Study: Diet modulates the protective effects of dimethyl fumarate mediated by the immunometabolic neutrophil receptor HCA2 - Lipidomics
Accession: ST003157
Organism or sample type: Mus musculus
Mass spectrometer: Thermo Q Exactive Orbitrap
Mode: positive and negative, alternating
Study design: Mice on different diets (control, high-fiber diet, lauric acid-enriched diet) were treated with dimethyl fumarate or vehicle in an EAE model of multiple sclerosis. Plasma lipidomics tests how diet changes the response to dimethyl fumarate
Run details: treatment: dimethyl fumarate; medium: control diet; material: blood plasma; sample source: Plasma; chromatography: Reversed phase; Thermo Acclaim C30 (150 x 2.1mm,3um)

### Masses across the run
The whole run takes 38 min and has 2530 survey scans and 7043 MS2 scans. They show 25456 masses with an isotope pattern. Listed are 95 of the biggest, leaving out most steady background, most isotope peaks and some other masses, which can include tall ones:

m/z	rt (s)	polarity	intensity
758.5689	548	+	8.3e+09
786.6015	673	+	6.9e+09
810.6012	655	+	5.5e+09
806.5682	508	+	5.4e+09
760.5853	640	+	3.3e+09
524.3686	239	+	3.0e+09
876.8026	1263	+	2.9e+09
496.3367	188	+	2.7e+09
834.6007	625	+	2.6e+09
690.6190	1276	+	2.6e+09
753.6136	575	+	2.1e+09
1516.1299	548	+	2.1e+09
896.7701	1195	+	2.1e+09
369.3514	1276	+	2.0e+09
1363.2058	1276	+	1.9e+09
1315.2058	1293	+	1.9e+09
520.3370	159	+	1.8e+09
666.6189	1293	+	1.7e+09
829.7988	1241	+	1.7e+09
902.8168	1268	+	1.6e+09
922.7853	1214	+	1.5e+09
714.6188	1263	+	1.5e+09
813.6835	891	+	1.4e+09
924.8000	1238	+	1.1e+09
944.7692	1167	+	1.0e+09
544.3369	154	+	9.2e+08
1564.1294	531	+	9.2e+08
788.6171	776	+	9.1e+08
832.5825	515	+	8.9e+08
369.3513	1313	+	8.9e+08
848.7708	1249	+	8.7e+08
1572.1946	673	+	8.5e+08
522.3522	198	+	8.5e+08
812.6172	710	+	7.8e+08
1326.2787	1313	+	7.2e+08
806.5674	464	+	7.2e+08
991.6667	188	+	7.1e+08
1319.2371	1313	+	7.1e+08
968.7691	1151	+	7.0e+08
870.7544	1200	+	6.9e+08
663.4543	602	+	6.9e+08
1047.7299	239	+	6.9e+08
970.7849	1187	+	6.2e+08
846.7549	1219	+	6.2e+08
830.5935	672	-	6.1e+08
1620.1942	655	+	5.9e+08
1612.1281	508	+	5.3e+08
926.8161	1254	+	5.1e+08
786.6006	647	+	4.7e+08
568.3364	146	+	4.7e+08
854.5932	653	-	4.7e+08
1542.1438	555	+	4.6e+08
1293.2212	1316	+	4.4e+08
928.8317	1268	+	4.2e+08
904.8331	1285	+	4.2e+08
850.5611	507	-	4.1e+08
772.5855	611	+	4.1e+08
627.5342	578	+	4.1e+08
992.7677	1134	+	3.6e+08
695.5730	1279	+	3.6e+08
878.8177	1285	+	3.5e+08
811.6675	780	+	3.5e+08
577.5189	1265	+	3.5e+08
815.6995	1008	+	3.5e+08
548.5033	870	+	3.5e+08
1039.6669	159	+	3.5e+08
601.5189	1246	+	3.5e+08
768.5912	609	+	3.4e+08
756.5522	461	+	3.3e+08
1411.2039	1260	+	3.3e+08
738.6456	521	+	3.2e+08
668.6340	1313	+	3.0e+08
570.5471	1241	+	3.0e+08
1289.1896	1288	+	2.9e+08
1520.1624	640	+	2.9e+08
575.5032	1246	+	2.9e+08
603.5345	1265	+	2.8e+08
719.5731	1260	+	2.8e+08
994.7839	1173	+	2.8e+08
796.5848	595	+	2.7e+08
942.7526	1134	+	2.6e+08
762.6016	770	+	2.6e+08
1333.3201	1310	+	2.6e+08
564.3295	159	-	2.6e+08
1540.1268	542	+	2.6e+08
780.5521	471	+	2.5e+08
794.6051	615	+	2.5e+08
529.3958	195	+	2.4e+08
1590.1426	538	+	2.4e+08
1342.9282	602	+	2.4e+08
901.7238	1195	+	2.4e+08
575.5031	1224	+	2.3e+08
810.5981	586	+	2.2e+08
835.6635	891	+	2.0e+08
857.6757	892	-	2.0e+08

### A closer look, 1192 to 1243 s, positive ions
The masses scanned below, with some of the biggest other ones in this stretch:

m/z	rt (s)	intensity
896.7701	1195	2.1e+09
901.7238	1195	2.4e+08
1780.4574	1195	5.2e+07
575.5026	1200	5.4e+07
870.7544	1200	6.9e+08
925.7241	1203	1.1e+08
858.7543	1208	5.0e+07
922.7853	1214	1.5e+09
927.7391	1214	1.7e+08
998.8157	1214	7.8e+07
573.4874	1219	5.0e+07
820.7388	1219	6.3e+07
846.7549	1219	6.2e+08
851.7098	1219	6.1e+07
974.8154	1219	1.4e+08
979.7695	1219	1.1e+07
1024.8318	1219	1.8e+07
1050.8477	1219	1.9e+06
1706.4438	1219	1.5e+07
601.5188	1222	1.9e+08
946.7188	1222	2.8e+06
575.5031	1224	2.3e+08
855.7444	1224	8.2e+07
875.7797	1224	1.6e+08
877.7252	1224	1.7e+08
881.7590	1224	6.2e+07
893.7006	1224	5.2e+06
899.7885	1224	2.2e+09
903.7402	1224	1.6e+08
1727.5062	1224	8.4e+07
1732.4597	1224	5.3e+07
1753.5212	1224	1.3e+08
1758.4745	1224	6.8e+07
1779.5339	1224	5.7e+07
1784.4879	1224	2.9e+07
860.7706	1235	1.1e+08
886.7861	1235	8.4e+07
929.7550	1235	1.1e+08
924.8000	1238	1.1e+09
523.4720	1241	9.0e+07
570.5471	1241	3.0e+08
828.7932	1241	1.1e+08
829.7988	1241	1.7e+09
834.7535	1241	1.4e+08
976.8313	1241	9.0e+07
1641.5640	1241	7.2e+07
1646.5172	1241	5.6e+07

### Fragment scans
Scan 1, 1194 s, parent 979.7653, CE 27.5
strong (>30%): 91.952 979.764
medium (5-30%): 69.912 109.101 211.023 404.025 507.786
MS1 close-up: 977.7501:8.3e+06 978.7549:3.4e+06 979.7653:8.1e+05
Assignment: Best ion formula, uncertain: C63H102NaO6+. What was isolated is the M+2 isotope of that ion.

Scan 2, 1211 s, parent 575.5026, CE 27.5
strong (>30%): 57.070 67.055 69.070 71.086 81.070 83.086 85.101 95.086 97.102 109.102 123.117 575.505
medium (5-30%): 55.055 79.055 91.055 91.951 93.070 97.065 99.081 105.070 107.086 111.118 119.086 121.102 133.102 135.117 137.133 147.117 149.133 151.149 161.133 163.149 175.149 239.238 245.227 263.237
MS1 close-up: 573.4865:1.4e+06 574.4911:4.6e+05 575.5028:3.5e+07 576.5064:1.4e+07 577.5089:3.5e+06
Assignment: Composition C37H67O4+; not identified further. (p = 1.00).
Peaks:
- 55.055 C4H7+
- 57.070 C4H9+
- 67.055 C5H7+
- 69.070 C5H9+
- 71.086 C5H11+
- 79.055 C6H7+
- 81.070 C6H9+
- 83.086 C6H11+
- 85.101 C6H13+
- 91.055 C7H7+
- 93.070 C7H9+
- 95.086 C7H11+
- 97.065 C6H9O+
- 97.102 C7H13+
- 99.081 C6H11O+
- 105.070 C8H9+
- 107.086 C8H11+
- 109.102 C8H13+
- 111.118 C8H15+
- 119.086 C9H11+
- 121.102 C9H13+
- 123.117 C9H15+
- 133.102 C10H13+
- 135.117 C10H15+
- 137.133 C10H17+
- 147.117 C11H15+
- 149.133 C11H17+
- 151.149 C11H19+
- 161.133 C12H17+
- 163.149 C12H19+
- 175.149 C13H19+
- 239.238 C16H31O+
- 245.227 C18H29+
- 263.237 C18H31O+
- 575.505 C37H67O4+ (precursor)

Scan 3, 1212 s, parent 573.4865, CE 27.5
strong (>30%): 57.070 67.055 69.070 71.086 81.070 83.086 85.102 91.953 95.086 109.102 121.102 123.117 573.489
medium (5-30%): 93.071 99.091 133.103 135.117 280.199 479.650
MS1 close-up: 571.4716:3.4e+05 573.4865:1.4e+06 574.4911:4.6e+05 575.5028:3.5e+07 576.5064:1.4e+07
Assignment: Best ion formula, uncertain: C37H65O4+. The call may need more than this one scan. (p = 0.59).
Peaks:
- 57.070 C4H9+
- 67.055 C5H7+
- 69.070 C5H9+
- 71.086 C5H11+
- 81.070 C6H9+
- 83.086 C6H11+
- 85.102 C6H13+
- 93.071 C7H9+
- 95.086 C7H11+
- 109.102 C8H13+
- 121.102 C9H13+
- 123.117 C9H15+
- 135.117 C10H15+
- 573.489 C37H65O4+ (precursor)

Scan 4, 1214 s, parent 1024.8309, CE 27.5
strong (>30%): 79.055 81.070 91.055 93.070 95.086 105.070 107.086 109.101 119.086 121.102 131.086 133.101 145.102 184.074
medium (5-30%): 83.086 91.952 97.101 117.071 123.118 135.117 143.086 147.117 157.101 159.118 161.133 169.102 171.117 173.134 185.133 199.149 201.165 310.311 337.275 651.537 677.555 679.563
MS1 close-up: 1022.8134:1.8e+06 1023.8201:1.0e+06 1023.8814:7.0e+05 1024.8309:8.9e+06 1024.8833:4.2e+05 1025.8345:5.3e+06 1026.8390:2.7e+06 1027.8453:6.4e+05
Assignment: Formula only (level 4): ion C67H110NO6+; adduct uncertain.
Peaks:
- 79.055 C6H7+
- 81.070 C6H9+
- 83.086 C6H11+
- 91.055 C7H7+
- 93.070 C7H9+
- 95.086 C7H11+
- 97.101 C7H13+
- 105.070 C8H9+
- 107.086 C8H11+
- 109.101 C8H13+
- 117.071 C9H9+
- 119.086 C9H11+
- 121.102 C9H13+
- 123.118 C9H15+
- 131.086 C10H11+
- 133.101 C10H13+
- 135.117 C10H15+
- 143.086 C11H11+
- 145.102 C11H13+
- 147.117 C11H15+
- 157.101 C12H13+
- 159.118 C12H15+
- 161.133 C12H17+
- 169.102 C13H13+
- 171.117 C13H15+
- 173.134 C13H17+
- 185.133 C14H17+
- 199.149 C15H19+
- 201.165 C15H21+
- 310.311 C20H40NO+
- 337.275 C21H37O3+
- 651.537 C43H71O4+

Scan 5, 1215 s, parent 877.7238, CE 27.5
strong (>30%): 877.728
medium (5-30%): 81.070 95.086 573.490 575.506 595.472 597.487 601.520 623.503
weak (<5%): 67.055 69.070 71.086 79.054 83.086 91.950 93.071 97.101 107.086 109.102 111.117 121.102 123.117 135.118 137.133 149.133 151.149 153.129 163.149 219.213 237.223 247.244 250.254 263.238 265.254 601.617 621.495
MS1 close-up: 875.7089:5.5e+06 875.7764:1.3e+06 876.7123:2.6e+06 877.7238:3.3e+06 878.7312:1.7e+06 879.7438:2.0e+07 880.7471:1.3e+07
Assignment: Ion C55H98NaO6+, likely [M+Na]+ of C55H98O6; structure open. (p = 0.95).
Peaks:
- 67.055 C5H7+
- 69.070 C5H9+
- 71.086 C5H11+
- 79.054 C6H7+
- 81.070 C6H9+
- 83.086 C6H11+
- 93.071 C7H9+
- 95.086 C7H11+
- 97.101 C7H13+
- 107.086 C8H11+
- 109.102 C8H13+
- 111.117 C8H15+
- 121.102 C9H13+
- 123.117 C9H15+
- 135.118 C10H15+
- 137.133 C10H17+
- 149.133 C11H17+
- 151.149 C11H19+
- 153.129 C10H17O+
- 163.149 C12H19+
- 237.223 C16H29O+
- 247.244 C18H31+
- 263.238 C18H31O+
- 265.254 C18H33O+
- 877.728 C55H98NaO6+ (precursor)

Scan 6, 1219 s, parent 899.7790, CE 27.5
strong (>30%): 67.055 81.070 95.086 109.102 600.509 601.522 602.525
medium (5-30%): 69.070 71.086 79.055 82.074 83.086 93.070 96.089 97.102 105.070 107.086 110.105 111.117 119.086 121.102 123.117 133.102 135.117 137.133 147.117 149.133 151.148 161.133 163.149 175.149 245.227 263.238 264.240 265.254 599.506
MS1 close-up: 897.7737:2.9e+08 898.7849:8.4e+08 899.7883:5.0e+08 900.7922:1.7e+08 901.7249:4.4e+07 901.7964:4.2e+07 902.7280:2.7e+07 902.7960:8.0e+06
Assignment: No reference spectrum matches. No formula scored well. Fragments with one fitting formula: 163.149 C12H19+, 161.133 C12H17+, 151.148 C11H19+, 149.133 C11H17+, 147.117 C11H15+, 137.133 C10H17+, 135.117 C10H15+, 133.102 C10H13+, 123.117 C9H15+, 121.102 C9H13+, 119.086 C9H11+, 111.117 C8H15+, 109.102 C8H13+, 107.086 C8H11+, 105.070 C8H9+, 97.102 C7H13+, 95.086 C7H11+, 93.070 C7H9+, 83.086 C6H11+, 81.070 C6H9+, 79.055 C6H7+, 71.086 C5H11+, 69.070 C5H9+, 67.055 C5H7+.

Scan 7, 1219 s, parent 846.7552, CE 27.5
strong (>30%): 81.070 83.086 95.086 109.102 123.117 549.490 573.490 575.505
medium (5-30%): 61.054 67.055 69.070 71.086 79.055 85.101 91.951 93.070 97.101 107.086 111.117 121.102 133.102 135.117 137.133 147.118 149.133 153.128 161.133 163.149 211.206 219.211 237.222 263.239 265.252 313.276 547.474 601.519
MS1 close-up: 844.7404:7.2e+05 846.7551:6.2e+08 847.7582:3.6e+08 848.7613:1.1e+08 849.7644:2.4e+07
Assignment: Level 3: TG 50:3 | C53H96O6 | [M+NH4]+.
Peaks:
- 67.055 C5H7+
- 69.070 C5H9+
- 71.086 C5H11+
- 79.055 C6H7+
- 81.070 C6H9+
- 83.086 C6H11+
- 85.101 C6H13+
- 93.070 C7H9+
- 95.086 C7H11+
- 97.101 C7H13+
- 107.086 C8H11+
- 109.102 C8H13+
- 111.117 C8H15+
- 121.102 C9H13+
- 123.117 C9H15+
- 133.102 C10H13+
- 135.117 C10H15+
- 137.133 C10H17+
- 147.118 C11H15+
- 149.133 C11H17+
- 153.128 C10H17O+
- 161.133 C12H17+
- 163.149 C12H19+
- 211.206 C14H27O+
- 219.211 C16H27+
- 237.222 C16H29O+
- 263.239 C18H31O+
- 265.252 C18H33O+
- 313.276 C19H37O3+
- 547.474 C35H63O4+
- 549.490 C35H65O4+
- 573.490 C37H65O4+
- 575.505 C37H67O4+
- 601.519 C39H69O4+

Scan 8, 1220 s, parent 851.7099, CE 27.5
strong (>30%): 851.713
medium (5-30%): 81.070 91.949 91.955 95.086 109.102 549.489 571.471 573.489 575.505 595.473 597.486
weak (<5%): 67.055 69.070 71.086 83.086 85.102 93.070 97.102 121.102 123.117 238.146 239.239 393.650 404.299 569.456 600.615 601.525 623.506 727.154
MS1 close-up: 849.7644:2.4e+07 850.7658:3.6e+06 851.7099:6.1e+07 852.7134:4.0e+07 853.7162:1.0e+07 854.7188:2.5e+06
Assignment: Elutes with scan 7, and the two masses fit one molecule, C53H96O6, as [M+NH4]+ there and [M+Na]+ here. So this ion is probably C53H96NaO6+.
Peaks:
- 67.055 C5H7+
- 69.070 C5H9+
- 71.086 C5H11+
- 81.070 C6H9+
- 83.086 C6H11+
- 85.102 C6H13+
- 93.070 C7H9+
- 95.086 C7H11+
- 97.102 C7H13+
- 109.102 C8H13+
- 121.102 C9H13+
- 123.117 C9H15+
- 239.239 C16H31O+
- 595.473 C37H64NaO4+
- 601.525 C39H69O4+
- 623.506 C39H68NaO4+
- 851.713 C53H96NaO6+ (precursor)

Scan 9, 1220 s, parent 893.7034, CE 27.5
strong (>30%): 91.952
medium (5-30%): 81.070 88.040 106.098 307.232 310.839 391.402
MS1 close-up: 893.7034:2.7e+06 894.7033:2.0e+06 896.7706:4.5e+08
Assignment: Appears at about the same time as scan 5, and together they fit one molecule, C55H98O6, as [M+Na]+ there and [M+K]+ here. Going by this scan only: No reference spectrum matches. No formula scored well. Fragments with one fitting formula: 106.098 C3H12N3O+, 88.040 C3H6NO2+, 81.070 C6H9+.

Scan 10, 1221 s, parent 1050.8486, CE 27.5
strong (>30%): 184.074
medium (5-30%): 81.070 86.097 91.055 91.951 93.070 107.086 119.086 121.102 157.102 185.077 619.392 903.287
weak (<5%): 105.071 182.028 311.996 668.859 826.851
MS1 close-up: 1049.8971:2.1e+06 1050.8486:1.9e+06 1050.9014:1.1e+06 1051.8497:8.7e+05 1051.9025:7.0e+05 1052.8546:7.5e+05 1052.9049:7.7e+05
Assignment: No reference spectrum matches. No formula scored well. Fragments with one fitting formula: 157.102 C12H13+, 121.102 C9H13+, 119.086 C9H11+, 107.086 C8H11+, 93.070 C7H9+, 91.055 C7H7+, 86.097 C5H12N+, 81.070 C6H9+.

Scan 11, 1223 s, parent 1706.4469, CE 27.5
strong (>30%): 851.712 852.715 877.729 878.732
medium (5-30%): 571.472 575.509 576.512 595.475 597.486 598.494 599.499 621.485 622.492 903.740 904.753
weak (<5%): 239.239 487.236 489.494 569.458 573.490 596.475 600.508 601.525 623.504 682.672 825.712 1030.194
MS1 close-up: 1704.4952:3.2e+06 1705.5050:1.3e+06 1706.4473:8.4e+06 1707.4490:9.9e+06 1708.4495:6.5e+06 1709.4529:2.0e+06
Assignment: Best ion formula, uncertain: C110H193O12+. Another ion of the same compound would help confirm this. Some main peaks are unassigned, so the spectrum may be mixed.

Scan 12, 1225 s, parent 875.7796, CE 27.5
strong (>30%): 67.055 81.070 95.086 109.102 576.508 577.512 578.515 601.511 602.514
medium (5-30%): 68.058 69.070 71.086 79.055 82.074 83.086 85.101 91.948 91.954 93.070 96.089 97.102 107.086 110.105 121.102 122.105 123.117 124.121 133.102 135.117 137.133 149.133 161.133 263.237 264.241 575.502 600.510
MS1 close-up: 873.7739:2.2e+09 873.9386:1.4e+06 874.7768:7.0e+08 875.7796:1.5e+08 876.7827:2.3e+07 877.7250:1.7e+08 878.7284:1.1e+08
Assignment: Best ion formula, uncertain: C54H103N2O6+. Another ion of the same compound would help confirm this. (p = 0.88).
Peaks:
- 67.055 C5H7+
- 69.070 C5H9+
- 71.086 C5H11+
- 79.055 C6H7+
- 81.070 C6H9+
- 83.086 C6H11+
- 85.101 C6H13+
- 93.070 C7H9+
- 95.086 C7H11+
- 97.102 C7H13+
- 107.086 C8H11+
- 109.102 C8H13+
- 121.102 C9H13+
- 123.117 C9H15+
- 133.102 C10H13+
- 135.117 C10H15+
- 137.133 C10H17+
- 149.133 C11H17+
- 161.133 C12H17+
- 263.237 C18H31O+
- 577.512 C36H67NO4+•
- 578.515 C36H68NO4+
- 601.511 C38H67NO4+•
- 602.514 C38H68NO4+

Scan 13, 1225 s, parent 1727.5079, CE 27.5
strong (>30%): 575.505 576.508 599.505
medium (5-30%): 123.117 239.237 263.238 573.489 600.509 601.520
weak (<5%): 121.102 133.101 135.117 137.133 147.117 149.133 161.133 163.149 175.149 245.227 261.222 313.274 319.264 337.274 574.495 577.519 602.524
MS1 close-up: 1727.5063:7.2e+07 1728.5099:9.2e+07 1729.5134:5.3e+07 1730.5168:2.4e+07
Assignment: Composition C110H200NO12+; not identified further. Another ion of the same compound would help confirm this. Some main peaks are unassigned, so the spectrum may be mixed.

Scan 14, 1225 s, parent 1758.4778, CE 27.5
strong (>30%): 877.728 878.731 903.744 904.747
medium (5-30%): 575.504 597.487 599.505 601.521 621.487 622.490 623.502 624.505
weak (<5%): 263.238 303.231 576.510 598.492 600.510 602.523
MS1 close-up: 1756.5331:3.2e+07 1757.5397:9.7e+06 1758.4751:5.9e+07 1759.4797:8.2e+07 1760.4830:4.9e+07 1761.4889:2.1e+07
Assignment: Best ion formula, uncertain: C114H197O12+. Another ion of the same compound would help confirm this. Some main peaks are unassigned, so the spectrum may be mixed.

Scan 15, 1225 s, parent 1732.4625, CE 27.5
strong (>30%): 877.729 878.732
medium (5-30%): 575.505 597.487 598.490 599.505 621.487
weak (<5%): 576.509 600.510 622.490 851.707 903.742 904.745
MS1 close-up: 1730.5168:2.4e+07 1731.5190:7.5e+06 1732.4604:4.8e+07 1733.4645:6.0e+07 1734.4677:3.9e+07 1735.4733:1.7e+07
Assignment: Elutes with scan 5, and the two masses fit one molecule, C55H98O6, as [M+Na]+ there and [2M+Na]+ here. That would make the ion C110H196NaO12+.

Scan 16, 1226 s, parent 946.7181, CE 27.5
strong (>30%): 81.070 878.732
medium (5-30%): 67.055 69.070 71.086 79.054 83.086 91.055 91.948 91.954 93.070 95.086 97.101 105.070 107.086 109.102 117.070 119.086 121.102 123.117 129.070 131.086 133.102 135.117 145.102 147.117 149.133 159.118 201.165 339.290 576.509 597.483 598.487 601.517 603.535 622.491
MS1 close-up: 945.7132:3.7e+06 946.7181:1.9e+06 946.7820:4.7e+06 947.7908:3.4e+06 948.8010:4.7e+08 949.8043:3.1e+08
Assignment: Ion C52H100NO13+, likely [M+H]+ of C52H99NO13; structure open. A better scan would help confirm this. (p = 0.74) The spectrum may be mixed.
Peaks:
- 67.055 C5H7+
- 69.070 C5H9+
- 71.086 C5H11+
- 79.054 C6H7+
- 81.070 C6H9+
- 83.086 C6H11+
- 91.055 C7H7+
- 93.070 C7H9+
- 95.086 C7H11+
- 97.101 C7H13+
- 105.070 C8H9+
- 107.086 C8H11+
- 109.102 C8H13+
- 117.070 C9H9+
- 119.086 C9H11+
- 121.102 C9H13+
- 123.117 C9H15+
- 129.070 C10H9+
- 131.086 C10H11+
- 133.102 C10H13+
- 135.117 C10H15+
- 145.102 C11H13+
- 147.117 C11H15+
- 149.133 C11H17+
- 159.118 C12H15+
- 201.165 C15H21+
- 339.290 C21H39O3+
- 603.535 C39H71O4+
- 622.491 C33H68NO9+

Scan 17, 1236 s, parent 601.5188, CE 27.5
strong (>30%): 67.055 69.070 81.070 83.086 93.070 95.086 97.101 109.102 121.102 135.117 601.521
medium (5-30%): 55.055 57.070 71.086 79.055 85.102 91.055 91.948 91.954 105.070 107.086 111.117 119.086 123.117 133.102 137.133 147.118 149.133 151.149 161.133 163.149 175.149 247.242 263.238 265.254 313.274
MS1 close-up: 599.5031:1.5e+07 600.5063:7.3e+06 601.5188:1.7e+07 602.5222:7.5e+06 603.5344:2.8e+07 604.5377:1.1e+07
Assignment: This mass peaks at the same time as that of scan 7, whose fragments include this mass, so it may be a piece broken off in the ion source. Without that clue: Ion C39H69O4+, likely [M+H-H2O]+ of C39H70O5; structure open. (p = 0.90).
Peaks:
- 55.055 C4H7+
- 57.070 C4H9+
- 67.055 C5H7+
- 69.070 C5H9+
- 71.086 C5H11+
- 79.055 C6H7+
- 81.070 C6H9+
- 83.086 C6H11+
- 85.102 C6H13+
- 91.055 C7H7+
- 93.070 C7H9+
- 95.086 C7H11+
- 97.101 C7H13+
- 105.070 C8H9+
- 107.086 C8H11+
- 109.102 C8H13+
- 111.117 C8H15+
- 119.086 C9H11+
- 121.102 C9H13+
- 123.117 C9H15+
- 133.102 C10H13+
- 135.117 C10H15+
- 137.133 C10H17+
- 147.118 C11H15+
- 149.133 C11H17+
- 151.149 C11H19+
- 161.133 C12H17+
- 163.149 C12H19+
- 175.149 C13H19+
- 247.242 C18H31+
- 263.238 C18H31O+
- 265.254 C18H33O+
- 313.274 C19H37O3+
- 601.521 C39H69O4+ (precursor)

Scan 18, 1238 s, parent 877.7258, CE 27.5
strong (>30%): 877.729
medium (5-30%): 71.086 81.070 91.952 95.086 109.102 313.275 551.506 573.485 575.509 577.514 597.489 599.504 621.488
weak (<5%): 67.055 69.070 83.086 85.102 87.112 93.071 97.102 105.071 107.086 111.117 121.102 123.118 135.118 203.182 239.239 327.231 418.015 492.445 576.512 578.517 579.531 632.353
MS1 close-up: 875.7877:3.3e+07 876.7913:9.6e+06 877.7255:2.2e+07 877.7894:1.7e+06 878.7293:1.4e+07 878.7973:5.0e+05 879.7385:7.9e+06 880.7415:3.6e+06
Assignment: Best ion formula, uncertain: C57H97O6+.
Peaks:
- 67.055 C5H7+
- 69.070 C5H9+
- 71.086 C5H11+
- 81.070 C6H9+
- 83.086 C6H11+
- 85.102 C6H13+
- 93.071 C7H9+
- 95.086 C7H11+
- 97.102 C7H13+
- 105.071 C8H9+
- 107.086 C8H11+
- 109.102 C8H13+
- 111.117 C8H15+
- 121.102 C9H13+
- 123.118 C9H15+
- 135.118 C10H15+
- 239.239 C16H31O+
- 313.275 C19H37O3+
- 327.231 C22H31O2+
- 551.506 C35H67O4+
- 575.509 C37H67O4+
- 576.512 C37H68O4+•
- 597.489 C39H65O4+
- 599.504 C39H67O4+
- 621.488 C41H65O4+
- 877.729 C57H97O6+ (precursor)

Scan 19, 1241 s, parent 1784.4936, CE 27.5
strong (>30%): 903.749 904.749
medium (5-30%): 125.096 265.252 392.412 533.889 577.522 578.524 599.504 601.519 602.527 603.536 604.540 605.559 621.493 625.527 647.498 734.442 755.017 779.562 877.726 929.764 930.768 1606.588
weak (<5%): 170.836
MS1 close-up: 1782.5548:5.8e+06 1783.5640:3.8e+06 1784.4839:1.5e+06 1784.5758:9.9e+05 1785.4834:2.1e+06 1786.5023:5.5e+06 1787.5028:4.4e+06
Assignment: Best ion formula, uncertain: C114H200NaO12+. Another ion of the same compound would help confirm this. Some main peaks are unassigned, so the spectrum may be mixed.

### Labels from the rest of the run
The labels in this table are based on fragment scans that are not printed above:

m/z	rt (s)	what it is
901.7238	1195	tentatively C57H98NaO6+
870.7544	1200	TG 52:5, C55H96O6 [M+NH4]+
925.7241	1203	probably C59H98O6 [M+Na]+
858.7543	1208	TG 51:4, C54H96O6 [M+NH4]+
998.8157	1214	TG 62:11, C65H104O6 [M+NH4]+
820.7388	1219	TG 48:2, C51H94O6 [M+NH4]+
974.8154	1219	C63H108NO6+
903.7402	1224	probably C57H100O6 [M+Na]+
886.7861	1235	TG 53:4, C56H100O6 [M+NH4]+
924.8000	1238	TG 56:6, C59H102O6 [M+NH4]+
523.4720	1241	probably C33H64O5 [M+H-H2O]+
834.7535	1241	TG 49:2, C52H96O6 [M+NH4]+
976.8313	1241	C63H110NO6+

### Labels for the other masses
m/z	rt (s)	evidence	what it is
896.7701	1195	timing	probably [M+NH4]+ of the molecule that gives 901.7238 (tentatively C57H98O6)
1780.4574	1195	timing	probably [2M+Na]+ of the molecule that gives 901.7238 (tentatively C57H98O6)
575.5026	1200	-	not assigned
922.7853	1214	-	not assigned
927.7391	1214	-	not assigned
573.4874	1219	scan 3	tentatively C37H65O4+
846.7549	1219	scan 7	TG 50:3, C53H96O6 [M+NH4]+
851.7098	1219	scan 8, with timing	probably [M+Na]+ of the molecule that gives 846.7549 (TG 50:3)
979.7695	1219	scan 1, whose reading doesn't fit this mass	not assigned
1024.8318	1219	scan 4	C67H110NO6+
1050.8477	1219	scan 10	not assigned
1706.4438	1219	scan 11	tentatively C110H193O12+ (the spectrum may be mixed)
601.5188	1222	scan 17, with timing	C39H69O4+, probably an in-source fragment of the molecule that gives 846.7549 (TG 50:3)
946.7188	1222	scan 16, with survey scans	probably an isotope peak of 945.7146, and not the ion that its scan alone suggests
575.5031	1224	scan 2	C37H67O4+
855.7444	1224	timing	probably [M+H]+ of the molecule that gives 877.7252 (C55H98O6)
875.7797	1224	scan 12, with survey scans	probably an isotope peak of 872.7711, and not the ion that its scan alone suggests
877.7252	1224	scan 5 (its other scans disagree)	probably C55H98O6 [M+Na]+
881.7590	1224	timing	probably [M+H]+ of the molecule that gives 903.7402 (C57H100O6)
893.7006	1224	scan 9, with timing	probably [M+K]+ of the molecule that gives 877.7252 (C55H98O6)
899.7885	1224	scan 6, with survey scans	probably an isotope peak of 898.7855
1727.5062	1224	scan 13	probably C110H200NO12+ (the spectrum may be mixed)
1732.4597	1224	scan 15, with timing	probably [2M+Na]+ of the molecule that gives 877.7252 (C55H98O6)
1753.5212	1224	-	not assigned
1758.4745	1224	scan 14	tentatively C114H197O12+ (the spectrum may be mixed)
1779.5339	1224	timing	probably [2M+NH4]+ of the molecule that gives 903.7402 (C57H100O6)
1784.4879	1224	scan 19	tentatively C114H200NaO12+ (the spectrum may be mixed)
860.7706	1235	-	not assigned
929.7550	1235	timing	probably [M+Na]+ of the molecule that gives 924.8000 (TG 56:6)
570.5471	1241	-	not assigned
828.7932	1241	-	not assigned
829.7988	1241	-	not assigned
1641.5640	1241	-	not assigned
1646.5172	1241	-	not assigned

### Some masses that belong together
- At 1195 s, 3 masses probably come from one molecule, C57H98O6: 901.7238 [M+Na]+, 896.7701 [M+NH4]+ and 1780.4574 [2M+Na]+.
- At 1219 s, 3 masses probably come from one molecule, TG 50:3 (C53H96O6): 846.7549 [M+NH4]+, 851.7098 [M+Na]+ and 601.5188 fragment.
- At 1224 s, 4 masses probably come from one molecule, C55H98O6: 877.7252 [M+Na]+, 855.7444 [M+H]+, 893.7006 [M+K]+ and 1732.4597 [2M+Na]+.
- At 1224 s, 3 masses probably come from one molecule, C57H100O6: 903.7402 [M+Na]+, 881.7590 [M+H]+ and 1779.5339 [2M+NH4]+.
- At 1238 s, 2 masses probably come from one molecule, TG 56:6 (C59H102O6): 924.8000 [M+NH4]+ and 929.7550 [M+Na]+.